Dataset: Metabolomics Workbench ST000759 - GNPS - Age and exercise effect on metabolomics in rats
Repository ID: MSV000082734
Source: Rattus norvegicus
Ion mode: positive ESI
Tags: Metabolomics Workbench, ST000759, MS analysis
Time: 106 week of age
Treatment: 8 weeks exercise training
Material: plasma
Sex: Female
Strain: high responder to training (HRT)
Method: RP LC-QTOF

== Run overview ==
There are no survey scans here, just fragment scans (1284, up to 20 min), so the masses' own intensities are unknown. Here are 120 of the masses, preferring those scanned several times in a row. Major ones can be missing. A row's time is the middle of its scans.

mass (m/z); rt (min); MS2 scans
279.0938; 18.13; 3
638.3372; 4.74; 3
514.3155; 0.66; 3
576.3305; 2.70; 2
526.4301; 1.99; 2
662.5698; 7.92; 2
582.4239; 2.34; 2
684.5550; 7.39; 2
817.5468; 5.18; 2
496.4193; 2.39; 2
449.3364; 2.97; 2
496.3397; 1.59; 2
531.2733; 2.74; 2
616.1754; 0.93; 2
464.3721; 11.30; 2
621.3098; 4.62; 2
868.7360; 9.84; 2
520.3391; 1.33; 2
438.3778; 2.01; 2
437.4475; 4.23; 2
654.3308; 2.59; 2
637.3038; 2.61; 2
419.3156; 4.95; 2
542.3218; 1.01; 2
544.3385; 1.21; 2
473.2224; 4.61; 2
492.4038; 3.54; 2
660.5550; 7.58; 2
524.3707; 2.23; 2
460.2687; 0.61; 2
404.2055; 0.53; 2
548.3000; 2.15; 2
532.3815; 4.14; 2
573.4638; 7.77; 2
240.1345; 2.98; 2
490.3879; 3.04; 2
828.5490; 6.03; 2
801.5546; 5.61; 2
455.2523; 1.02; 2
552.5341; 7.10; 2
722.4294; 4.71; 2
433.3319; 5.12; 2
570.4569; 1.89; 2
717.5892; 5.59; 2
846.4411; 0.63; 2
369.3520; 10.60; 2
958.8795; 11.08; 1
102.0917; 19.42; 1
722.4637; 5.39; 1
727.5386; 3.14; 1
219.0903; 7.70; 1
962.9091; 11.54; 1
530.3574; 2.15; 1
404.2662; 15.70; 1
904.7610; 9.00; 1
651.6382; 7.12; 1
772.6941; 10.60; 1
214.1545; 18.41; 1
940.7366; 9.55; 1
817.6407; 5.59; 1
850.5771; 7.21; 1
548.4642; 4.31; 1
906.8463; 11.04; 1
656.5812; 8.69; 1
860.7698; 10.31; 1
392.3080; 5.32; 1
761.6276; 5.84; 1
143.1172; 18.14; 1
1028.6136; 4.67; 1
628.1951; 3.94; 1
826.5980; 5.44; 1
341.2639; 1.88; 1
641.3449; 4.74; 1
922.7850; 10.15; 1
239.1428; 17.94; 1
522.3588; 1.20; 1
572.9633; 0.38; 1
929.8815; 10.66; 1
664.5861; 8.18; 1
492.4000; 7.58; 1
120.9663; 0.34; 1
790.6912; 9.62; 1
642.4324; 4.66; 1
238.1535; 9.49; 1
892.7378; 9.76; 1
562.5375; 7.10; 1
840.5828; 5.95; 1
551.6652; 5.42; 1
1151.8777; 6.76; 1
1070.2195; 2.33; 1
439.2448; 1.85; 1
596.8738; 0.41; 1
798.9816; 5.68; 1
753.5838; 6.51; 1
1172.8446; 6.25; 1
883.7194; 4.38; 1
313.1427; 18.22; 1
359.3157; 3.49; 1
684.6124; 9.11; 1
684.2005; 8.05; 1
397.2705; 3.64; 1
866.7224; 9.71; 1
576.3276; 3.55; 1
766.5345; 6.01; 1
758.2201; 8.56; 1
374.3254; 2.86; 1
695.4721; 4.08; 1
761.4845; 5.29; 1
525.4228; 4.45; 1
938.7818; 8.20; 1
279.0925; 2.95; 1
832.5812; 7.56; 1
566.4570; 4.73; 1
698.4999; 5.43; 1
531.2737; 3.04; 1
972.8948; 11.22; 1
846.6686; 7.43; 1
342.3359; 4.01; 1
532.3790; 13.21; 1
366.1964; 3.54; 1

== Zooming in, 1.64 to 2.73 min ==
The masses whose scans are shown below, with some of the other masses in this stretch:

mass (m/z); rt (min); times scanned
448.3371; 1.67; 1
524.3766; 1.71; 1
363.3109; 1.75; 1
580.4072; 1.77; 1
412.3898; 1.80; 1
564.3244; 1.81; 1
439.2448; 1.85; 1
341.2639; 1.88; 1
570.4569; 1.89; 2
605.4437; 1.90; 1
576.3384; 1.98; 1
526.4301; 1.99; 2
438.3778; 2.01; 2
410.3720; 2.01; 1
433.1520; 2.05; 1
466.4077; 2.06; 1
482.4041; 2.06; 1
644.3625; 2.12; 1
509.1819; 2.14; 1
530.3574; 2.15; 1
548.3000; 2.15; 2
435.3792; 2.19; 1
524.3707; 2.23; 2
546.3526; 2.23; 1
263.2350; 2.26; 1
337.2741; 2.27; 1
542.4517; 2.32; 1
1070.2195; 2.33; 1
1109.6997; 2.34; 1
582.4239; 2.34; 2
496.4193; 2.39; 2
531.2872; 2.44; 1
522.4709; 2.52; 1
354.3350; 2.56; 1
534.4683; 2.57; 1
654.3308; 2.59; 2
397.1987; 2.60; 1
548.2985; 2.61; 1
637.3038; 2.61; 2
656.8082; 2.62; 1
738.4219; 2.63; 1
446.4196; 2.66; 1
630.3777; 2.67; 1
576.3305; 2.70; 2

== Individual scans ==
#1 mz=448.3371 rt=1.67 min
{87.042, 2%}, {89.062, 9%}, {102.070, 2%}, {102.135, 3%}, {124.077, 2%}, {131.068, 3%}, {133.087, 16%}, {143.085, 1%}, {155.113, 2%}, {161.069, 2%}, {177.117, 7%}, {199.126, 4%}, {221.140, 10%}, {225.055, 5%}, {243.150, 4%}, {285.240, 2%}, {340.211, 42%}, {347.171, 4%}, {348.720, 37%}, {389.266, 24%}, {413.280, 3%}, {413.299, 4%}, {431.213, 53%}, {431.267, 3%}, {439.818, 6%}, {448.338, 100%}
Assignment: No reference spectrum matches. No formula scored well. Losses from the precursor: C3H9N to 389.266. Fragments with one fitting formula: 133.087 C6H13O3+. Commonly read as 133.087 (polyethylene glycol unit), though other structures fit.

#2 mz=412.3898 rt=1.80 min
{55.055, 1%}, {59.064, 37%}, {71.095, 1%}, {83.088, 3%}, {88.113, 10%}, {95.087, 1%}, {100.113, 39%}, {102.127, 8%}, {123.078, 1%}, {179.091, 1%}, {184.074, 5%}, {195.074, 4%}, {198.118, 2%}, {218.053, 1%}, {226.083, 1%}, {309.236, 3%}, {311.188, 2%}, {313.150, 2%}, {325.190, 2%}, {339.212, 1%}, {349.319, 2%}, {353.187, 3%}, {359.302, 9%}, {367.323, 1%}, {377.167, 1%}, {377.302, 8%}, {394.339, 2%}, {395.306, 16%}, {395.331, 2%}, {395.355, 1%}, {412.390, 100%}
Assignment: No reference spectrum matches. No formula scored well. Fragments with one fitting formula: 102.127 C6H16N+, 100.113 C6H14N+, 88.113 C5H14N+.

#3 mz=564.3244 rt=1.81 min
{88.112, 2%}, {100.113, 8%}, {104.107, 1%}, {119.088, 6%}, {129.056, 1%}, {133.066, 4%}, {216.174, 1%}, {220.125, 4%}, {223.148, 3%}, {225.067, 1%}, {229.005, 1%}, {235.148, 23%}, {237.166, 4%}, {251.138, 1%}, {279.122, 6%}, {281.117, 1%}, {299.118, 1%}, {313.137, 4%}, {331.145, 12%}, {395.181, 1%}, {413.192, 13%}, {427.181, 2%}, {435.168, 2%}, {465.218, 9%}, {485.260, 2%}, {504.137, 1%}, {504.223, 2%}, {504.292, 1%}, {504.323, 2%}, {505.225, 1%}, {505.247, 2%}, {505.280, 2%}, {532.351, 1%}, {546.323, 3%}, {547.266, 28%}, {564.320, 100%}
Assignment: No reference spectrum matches. No formula scored well. Fragments with one fitting formula: 100.113 C6H14N+, 88.112 C5H14N+.

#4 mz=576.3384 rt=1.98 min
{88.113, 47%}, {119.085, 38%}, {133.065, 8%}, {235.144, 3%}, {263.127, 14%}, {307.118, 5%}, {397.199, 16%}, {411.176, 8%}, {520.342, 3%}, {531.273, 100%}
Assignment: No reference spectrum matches. No formula scored well. Fragments with one fitting formula: 119.085 C9H11+, 88.113 C5H14N+.

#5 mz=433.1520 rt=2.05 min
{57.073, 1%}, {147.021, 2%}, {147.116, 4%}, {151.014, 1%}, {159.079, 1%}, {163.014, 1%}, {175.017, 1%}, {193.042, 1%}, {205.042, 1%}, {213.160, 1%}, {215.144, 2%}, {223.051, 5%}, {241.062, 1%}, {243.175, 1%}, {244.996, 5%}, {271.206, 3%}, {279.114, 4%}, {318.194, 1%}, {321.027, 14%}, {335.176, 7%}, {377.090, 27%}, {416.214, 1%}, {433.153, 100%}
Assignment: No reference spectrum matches. Ranked ion formulas (unconfirmed): C21H26N2O6P+, score 0.12. Losses from the precursor: C4H8 to 377.090, H3PO4 to 335.176.

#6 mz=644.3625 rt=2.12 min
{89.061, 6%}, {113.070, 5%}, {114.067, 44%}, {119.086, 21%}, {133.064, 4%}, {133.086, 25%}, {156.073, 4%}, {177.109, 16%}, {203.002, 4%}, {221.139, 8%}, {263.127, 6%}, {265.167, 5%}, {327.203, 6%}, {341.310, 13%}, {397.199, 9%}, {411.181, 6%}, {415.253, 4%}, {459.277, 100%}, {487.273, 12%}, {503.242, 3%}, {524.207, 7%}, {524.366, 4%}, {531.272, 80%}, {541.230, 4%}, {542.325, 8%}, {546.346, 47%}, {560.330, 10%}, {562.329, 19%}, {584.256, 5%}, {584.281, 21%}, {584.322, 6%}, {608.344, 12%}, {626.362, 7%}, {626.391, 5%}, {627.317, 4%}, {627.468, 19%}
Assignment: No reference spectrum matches. No formula scored well. Losses from the precursor: 2 H2O to 608.344. Fragments with one fitting formula: 133.086 C6H13O3+, 119.086 C9H11+. Commonly read as 133.086 (polyethylene glycol unit), though other structures fit.

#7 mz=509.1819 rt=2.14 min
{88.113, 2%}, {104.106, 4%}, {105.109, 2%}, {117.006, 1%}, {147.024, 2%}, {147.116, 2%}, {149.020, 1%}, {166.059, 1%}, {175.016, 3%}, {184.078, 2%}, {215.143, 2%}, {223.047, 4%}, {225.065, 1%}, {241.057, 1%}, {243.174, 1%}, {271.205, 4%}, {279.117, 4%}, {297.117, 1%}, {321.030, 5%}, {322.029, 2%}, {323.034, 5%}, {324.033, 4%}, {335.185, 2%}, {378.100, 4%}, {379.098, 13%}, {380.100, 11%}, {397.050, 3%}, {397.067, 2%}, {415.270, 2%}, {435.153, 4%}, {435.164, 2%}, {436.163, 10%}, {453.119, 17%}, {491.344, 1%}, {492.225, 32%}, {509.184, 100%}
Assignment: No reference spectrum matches. No formula scored well. Losses from the precursor: C4H8 to 453.119. Fragments with one fitting formula: 104.106 C5H14NO+.

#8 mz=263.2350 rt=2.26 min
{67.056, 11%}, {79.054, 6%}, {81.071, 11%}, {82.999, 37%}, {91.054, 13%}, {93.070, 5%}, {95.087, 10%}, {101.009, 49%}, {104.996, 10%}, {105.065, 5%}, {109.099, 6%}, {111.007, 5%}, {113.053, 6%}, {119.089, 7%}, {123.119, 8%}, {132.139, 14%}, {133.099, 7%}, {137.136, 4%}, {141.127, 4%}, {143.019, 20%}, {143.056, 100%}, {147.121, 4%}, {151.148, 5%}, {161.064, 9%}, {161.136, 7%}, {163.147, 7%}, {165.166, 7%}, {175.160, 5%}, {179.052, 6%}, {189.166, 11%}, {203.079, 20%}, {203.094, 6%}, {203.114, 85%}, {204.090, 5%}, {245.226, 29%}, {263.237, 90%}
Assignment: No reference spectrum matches. No formula scored well. Fragments with one fitting formula: 132.139 C7H18NO+, 93.070 C7H9+, 91.054 C7H7+, 79.054 C6H7+.

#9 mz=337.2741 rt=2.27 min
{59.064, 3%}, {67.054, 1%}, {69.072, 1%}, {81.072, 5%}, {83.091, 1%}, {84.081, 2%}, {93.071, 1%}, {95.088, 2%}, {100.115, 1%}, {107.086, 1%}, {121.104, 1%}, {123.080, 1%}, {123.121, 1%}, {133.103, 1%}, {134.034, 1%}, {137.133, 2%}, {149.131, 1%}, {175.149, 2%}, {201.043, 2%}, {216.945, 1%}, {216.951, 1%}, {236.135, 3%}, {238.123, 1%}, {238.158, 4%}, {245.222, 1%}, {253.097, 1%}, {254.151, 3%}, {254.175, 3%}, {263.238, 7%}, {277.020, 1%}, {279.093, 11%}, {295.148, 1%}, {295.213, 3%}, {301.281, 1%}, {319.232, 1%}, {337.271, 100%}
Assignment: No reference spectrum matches. No formula scored well. Fragments with one fitting formula: 137.133 C10H17+, 107.086 C8H11+, 84.081 C5H10N+, 67.054 C5H7+. Commonly read as 84.081 (lysine or pipecolate immonium), though other structures fit.

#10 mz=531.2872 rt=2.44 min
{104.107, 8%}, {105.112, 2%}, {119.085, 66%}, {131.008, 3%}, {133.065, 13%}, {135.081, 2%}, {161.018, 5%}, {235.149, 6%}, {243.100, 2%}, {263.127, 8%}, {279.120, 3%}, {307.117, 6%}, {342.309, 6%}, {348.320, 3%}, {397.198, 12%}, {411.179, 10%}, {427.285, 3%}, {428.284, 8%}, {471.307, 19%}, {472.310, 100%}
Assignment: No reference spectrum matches. No formula scored well. Fragments with one fitting formula: 119.085 C9H11+, 104.107 C5H14NO+.

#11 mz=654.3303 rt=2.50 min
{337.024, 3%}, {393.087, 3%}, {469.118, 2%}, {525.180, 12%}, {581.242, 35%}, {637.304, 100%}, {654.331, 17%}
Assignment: Tentatively CC(C)(C)c1ccc(OP2(=O)OCC3(CO2)COP(=O)(Oc2ccc(C(C)(C)C)cc2C(C)(C)C)OC3)c(C(C)(C)C)c1 (C33H50O8P2, [M+NH4]+). (p = 0.63).
Structure candidates for C33H50O8P2 [M+NH4]+, most likely first: CC(C)(C)c1ccc(OP2(=O)OCC3(CO2)COP(=O)(Oc2ccc(C(C)(C)C)cc2C(C)(C)C)OC3)c(C(C)(C)C)c1, p=0.63 | not listed, p=0.37
Peaks: 525.180 C25H35O8P2+ | 581.242 C29H43O8P2+ loss of C4H11N | 637.304 C33H51O8P2+ loss of NH3 | 654.331 precursor

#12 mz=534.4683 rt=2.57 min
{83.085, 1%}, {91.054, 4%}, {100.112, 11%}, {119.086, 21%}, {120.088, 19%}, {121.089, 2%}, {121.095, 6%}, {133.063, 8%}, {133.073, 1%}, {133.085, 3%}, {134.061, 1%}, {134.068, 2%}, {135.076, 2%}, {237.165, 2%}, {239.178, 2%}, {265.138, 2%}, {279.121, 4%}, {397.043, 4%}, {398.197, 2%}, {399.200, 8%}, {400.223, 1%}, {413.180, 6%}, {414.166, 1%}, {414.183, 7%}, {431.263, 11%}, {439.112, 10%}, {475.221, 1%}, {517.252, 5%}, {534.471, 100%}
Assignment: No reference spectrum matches. No formula scored well. Fragments with one fitting formula: 119.086 C9H11+, 100.112 C6H14N+, 91.054 C7H7+, 83.085 C6H11+. Commonly read as 91.054 (benzyl or tropylium), though other structures fit.

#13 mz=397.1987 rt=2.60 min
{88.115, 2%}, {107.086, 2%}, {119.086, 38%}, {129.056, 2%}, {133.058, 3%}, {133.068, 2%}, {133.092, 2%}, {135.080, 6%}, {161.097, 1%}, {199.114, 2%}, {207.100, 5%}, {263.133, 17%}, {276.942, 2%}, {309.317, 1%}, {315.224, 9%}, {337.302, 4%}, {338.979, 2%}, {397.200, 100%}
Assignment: Likely formula C24H28O5 ([M+H]+, ion C24H29O5+). A better scan would help confirm this. (p = 0.78).
Structure candidates for C24H30O6 [M+H-H2O]+, most likely first: Dimethyldibenzylidene sorbitol, Cc1ccc(C2OC3COC(c4ccc(C)c(C)c4)OC3C(C(O)CO)O2)cc1C, p=0.17 | Cc1ccc(C)c(C2OC3COC(c4cc(C)ccc4C)OC3C(C(O)CO)O2)c1, p=0.04 | not listed, p=0.79
Peaks: 107.086 C8H11+ | 119.086 C9H11+ | 135.080 C9H11O+ | 397.200 precursor

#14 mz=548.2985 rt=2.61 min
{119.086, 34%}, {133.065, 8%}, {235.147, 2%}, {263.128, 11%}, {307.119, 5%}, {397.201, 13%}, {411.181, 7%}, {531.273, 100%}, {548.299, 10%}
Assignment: Likely formula C33H38O6 ([M+NH4]+, ion C33H42NO6+). (p = 0.90).
Peaks: 119.086 C9H11+ | 133.065 C9H9O+ | 263.128 C15H19O4+ | 307.119 C16H19O6+ | 397.201 C24H29O5+ | 411.181 C24H27O6+ | 531.273 C33H39O6+ loss of NH3 | 548.299 precursor

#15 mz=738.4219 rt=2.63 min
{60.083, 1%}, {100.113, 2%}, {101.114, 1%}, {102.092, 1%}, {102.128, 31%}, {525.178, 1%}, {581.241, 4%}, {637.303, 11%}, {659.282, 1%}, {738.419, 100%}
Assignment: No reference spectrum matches. Ranked ion formulas (unconfirmed): C42H60NO10+, score 0.10. Fragments with one fitting formula: 102.128 C6H16N+, 100.113 C6H14N+.

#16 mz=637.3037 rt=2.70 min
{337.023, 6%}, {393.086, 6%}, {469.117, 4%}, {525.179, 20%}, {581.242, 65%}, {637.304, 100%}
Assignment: Comes out with scan 11, and the two masses fit one molecule, C33H50O8P2, as [M+NH4]+ there and [M+H]+ here. So this ion is probably C33H51O8P2+.
Peaks: 337.023 C11H15O8P2+ | 393.086 C15H23O8P2+ | 469.117 C21H27O8P2+ | 525.179 C25H35O8P2+ | 581.242 C29H43O8P2+ loss of C4H8 | 637.304 precursor

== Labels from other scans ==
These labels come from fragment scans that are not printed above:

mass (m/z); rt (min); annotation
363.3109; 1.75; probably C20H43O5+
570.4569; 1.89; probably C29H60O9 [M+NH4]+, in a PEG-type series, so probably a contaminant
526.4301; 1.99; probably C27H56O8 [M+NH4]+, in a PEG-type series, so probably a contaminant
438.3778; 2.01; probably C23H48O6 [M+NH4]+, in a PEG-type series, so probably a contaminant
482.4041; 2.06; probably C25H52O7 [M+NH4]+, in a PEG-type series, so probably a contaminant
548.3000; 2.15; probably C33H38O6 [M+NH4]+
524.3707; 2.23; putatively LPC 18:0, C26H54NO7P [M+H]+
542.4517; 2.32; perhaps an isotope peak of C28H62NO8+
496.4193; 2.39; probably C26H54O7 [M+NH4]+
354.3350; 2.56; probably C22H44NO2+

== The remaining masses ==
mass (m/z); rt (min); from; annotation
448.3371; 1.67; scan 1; unknown
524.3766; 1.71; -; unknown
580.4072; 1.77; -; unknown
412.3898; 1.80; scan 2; unknown
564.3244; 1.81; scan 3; unknown
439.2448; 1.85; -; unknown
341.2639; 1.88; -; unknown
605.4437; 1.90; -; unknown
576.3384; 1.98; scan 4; unknown
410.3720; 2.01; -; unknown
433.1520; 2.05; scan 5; unknown
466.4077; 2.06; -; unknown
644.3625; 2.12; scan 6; unknown
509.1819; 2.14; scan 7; unknown
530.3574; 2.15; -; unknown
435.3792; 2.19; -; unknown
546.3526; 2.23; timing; probably [M+Na]+ of the molecule that gives 524.3707 (putatively LPC 18:0)
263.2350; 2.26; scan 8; unknown
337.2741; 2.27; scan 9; unknown
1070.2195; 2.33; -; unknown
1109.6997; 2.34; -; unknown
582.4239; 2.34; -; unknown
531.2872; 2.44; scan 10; unknown
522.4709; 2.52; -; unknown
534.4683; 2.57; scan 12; unknown
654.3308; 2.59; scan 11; tentatively CC(C)(C)c1ccc(OP2(=O)OCC3(CO2)COP(=O)(Oc2ccc(C(C)(C)C)cc2C(C)(C)C)OC3)c(C(C)(C)C)c1, C33H50O8P2 [M+NH4]+, usually a lab contaminant
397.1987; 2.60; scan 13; probably C24H28O5 [M+H]+
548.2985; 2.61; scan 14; probably C33H38O6 [M+NH4]+
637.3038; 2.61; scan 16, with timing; probably [M+H]+ of the molecule that gives 654.3308 (C33H50O8P2), usually a lab contaminant
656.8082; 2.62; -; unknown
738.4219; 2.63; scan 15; unknown
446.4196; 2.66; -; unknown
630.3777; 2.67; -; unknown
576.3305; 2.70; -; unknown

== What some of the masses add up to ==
- At 2.23 min, 2 masses probably come from one molecule, putatively LPC 18:0 (C26H54NO7P): 524.3707 [M+H]+ and 546.3526 [M+Na]+.
- At 2.59 min, 2 masses probably come from one molecule, tentatively CC(C)(C)c1ccc(OP2(=O)OCC3(CO2)COP(=O)(Oc2ccc(C(C)(C)C)cc2C(C)(C)C)OC3)c(C(C)(C)C)c1 (C33H50O8P2), usually a lab contaminant: 654.3308 [M+NH4]+ and 637.3038 [M+H]+.